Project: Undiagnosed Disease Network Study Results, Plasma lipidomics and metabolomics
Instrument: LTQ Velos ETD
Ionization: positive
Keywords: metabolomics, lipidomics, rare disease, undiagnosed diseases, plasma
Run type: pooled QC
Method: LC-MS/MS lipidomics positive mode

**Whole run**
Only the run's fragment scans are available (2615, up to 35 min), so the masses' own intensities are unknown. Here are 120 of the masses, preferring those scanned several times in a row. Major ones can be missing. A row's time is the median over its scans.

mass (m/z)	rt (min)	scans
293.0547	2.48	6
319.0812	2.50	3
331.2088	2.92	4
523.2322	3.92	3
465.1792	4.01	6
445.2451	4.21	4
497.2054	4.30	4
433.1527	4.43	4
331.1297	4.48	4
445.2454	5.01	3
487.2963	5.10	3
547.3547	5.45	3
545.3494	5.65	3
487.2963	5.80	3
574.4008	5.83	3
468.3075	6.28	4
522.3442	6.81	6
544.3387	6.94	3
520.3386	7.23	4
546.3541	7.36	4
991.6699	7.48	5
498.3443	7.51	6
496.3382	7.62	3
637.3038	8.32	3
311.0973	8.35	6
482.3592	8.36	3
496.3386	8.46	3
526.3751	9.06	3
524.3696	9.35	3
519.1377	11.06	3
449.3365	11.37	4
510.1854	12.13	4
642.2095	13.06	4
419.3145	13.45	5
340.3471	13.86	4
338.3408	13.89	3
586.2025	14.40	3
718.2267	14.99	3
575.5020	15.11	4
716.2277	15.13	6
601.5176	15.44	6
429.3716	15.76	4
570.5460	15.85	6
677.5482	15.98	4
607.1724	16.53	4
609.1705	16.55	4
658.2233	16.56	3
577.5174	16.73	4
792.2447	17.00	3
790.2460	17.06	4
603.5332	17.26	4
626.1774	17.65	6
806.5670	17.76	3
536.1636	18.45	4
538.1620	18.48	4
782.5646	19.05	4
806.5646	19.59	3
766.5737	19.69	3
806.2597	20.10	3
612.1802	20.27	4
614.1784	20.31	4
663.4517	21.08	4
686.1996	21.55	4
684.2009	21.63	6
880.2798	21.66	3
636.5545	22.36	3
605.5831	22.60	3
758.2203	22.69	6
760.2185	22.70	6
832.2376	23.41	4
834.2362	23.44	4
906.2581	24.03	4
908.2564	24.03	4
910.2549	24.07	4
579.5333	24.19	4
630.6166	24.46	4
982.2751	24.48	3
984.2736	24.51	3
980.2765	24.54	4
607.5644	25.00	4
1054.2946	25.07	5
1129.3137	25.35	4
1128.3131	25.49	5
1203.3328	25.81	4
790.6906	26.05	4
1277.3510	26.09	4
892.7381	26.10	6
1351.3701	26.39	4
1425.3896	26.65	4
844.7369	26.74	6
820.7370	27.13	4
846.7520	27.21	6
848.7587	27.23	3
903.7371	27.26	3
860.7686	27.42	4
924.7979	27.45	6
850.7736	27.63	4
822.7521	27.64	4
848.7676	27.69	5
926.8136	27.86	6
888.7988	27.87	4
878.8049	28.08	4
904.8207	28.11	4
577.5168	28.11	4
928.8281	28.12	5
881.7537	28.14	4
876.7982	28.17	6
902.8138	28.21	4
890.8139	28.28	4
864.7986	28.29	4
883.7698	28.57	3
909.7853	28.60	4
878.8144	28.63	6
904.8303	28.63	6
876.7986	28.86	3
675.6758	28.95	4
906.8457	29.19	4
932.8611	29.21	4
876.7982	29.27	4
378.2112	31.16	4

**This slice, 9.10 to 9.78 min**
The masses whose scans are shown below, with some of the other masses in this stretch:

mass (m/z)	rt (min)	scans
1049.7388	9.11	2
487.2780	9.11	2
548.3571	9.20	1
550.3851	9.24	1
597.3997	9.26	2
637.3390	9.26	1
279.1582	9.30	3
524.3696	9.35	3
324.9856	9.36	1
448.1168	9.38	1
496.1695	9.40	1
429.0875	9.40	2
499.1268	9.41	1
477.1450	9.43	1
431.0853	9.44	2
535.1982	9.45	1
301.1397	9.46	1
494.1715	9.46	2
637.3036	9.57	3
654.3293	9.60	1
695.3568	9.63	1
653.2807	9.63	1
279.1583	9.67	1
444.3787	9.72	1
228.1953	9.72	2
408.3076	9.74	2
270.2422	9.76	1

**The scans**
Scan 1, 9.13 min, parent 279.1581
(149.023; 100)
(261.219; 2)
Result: [M+H]+ of C16H22O4; a weak lead is Dibutyl phthalate, CCCCOC(=O)c1ccccc1C(=O)OCCCC or something close to it. Likely class: Benzene and substituted derivatives.
Peaks:
- 149.023 C8H5O3+

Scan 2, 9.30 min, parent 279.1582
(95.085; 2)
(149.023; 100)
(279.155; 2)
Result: [M+H]+ of C16H22O4; a weak lead is Dibutyl phthalate, CCCCOC(=O)c1ccccc1C(=O)OCCCC or something close to it.
Peaks:
- 149.023 C8H5O3+

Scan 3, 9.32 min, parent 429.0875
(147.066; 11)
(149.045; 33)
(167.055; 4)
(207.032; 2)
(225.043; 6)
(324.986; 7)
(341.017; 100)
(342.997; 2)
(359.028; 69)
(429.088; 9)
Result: Reads as siloxane background ion.

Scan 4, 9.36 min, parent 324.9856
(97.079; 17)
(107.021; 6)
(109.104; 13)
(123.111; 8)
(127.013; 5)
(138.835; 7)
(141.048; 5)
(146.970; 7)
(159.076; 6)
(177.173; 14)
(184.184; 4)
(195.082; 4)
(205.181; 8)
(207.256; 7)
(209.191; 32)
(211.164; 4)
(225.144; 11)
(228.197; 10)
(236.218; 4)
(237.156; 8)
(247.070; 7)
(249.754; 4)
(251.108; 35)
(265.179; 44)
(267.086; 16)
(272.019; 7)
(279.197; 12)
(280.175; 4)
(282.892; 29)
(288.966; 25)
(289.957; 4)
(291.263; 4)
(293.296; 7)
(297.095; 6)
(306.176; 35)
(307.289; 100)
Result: Losses from the precursor: 2 H2O to 288.966.

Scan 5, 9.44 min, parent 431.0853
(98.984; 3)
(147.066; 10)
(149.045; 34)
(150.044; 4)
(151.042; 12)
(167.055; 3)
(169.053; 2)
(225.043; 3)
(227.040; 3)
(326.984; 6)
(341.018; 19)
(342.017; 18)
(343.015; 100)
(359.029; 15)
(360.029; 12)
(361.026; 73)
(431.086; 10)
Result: Reads as metal adduct ion.

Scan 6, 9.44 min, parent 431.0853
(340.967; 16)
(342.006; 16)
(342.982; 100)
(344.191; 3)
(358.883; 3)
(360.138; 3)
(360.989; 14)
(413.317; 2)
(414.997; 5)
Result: Reads as inorganic or metal-containing ion. This scan alone may not settle the call.

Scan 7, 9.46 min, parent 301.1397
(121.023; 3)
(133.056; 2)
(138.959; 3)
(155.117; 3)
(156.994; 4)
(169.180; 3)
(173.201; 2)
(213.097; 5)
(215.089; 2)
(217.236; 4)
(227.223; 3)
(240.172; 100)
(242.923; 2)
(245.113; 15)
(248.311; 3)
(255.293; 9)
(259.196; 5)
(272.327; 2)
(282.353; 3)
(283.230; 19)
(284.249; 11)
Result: The ion is C16H22NaO4+. Another ion of the same compound would help confirm this.

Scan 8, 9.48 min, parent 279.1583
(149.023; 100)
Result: C16H23O4+; most likely C16H22O4 as [M+H]+. No structure assigned.
Ranked candidates for C16H22O4 [M+H]+:
- Dibutyl phthalate, CCCCOC(=O)c1ccccc1C(=O)OCCCC, p=0.27
- Diisobutyl phthalate, CC(C)COC(=O)c1ccccc1C(=O)OCC(C)C, p=0.05
- Octyl hydrogen phthalate, CCCCCCCCOC(=O)c1ccccc1C(=O)O, p=0.05
- something else, p=0.63
Peaks:
- 149.023 C8H5O3+

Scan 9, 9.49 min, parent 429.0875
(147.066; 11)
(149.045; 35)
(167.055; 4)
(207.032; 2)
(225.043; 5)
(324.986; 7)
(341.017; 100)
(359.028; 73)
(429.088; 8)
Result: Reads as siloxane background ion.

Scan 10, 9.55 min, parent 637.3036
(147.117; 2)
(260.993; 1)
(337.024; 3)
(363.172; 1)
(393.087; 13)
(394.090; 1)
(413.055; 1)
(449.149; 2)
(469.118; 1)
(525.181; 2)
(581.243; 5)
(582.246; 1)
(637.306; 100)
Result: Losses from the precursor: C4H8 to 581.243. Low-mass fragments fit 147.117 C11H15+.

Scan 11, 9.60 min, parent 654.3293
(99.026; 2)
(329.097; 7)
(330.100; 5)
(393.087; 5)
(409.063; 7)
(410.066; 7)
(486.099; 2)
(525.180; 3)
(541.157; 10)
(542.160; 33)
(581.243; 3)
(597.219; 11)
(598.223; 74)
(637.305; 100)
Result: Ion formula probably C33H54NO8P2+. The call may need more than this one scan.

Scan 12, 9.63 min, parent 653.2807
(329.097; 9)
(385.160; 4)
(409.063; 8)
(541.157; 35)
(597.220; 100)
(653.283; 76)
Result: Losses from the precursor: C4H8 to 597.220. Tentative formulas, best first: C29H49O14S+ 0.16.

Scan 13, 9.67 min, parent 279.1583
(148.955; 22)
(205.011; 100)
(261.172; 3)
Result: The ion is C16H23O4+. This scan alone may not settle the call. Some main peaks are unassigned, so the spectrum may be mixed.

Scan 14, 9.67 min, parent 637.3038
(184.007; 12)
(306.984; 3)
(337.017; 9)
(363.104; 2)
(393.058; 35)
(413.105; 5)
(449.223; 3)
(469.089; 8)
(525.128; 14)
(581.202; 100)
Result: Ion formula probably C33H51O8P2+. This scan alone may not settle the call.

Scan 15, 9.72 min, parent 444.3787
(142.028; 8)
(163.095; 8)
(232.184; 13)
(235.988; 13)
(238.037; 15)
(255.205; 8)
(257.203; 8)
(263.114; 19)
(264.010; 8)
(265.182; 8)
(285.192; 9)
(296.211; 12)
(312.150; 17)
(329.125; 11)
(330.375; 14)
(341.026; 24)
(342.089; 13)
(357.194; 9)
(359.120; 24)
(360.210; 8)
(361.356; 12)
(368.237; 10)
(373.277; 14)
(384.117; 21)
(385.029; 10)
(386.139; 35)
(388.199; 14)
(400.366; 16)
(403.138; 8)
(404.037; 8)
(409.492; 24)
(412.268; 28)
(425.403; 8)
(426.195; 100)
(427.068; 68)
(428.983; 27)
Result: Reads as siloxane background ion. This scan alone may not settle the call.

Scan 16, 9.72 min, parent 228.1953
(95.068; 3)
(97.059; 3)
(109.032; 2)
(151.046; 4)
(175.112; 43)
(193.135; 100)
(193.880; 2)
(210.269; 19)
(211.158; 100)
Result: Ion formula probably C13H26NO2+. Some main peaks are unassigned, so the spectrum may be mixed.

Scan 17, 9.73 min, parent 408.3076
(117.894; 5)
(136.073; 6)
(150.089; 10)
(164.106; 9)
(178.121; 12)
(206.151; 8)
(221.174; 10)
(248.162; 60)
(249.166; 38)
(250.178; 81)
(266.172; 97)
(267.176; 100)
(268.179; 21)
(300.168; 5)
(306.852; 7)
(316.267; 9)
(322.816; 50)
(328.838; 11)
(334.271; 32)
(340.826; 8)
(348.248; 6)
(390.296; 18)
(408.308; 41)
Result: Ion formula probably C22H43NNaO4+. Another ion of the same compound would help confirm this.
Peaks:
- 408.308 precursor
- 334.271 C19H37NNaO2+ (C3H6O2 lost)
- 266.172 C13H25NNaO3+
- 250.178 C13H25NNaO2+
- 248.162 C13H23NNaO2+
- 221.174 C11H25O4+
- 206.151 C11H21NNaO+
- 178.121 C9H17NNaO+
- 164.106 C10H14NO+
- 150.089 C7H13NNaO+
- 136.073 C6H11NNaO+

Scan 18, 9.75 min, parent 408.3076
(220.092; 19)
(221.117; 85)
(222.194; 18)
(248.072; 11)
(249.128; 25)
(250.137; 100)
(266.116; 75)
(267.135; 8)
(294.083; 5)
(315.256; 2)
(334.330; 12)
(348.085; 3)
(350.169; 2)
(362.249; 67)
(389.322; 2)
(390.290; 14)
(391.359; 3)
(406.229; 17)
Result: Ion formula probably C22H43NNaO4+. Another ion of the same compound would help confirm this. Some main peaks are unassigned, so the spectrum may be mixed.

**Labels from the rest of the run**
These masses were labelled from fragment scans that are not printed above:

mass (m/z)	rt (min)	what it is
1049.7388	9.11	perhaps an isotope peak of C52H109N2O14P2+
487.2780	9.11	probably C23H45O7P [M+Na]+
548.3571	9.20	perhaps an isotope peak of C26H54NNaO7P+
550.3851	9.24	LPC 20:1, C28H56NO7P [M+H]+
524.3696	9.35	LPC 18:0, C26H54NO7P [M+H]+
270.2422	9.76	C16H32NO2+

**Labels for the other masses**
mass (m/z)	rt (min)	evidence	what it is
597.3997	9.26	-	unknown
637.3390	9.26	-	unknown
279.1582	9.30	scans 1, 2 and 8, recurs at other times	tentatively Dibutyl phthalate or an isomer, C16H22O4 [M+H]+, usually a lab contaminant (perhaps background, or a peak's tail)
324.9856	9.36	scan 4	unknown
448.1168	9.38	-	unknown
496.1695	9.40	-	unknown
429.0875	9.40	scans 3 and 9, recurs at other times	probably a siloxane background ion (perhaps background, or a peak's tail)
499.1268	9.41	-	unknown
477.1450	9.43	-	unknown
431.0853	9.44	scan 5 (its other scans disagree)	probably a metal adduct ion
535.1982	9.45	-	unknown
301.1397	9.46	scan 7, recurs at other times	probably C16H22NaO4+ (perhaps background, or a peak's tail)
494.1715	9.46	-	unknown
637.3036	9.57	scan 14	tentatively C33H51O8P2+
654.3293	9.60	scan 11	tentatively C33H54NO8P2+
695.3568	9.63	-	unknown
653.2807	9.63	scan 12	unknown
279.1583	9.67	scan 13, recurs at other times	probably C16H23O4+ (the spectrum may be mixed) (perhaps background, or a peak's tail)
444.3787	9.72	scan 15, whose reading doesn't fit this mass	unknown
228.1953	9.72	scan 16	tentatively C13H26NO2+ (the spectrum may be mixed)
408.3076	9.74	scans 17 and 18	tentatively C22H43NNaO4+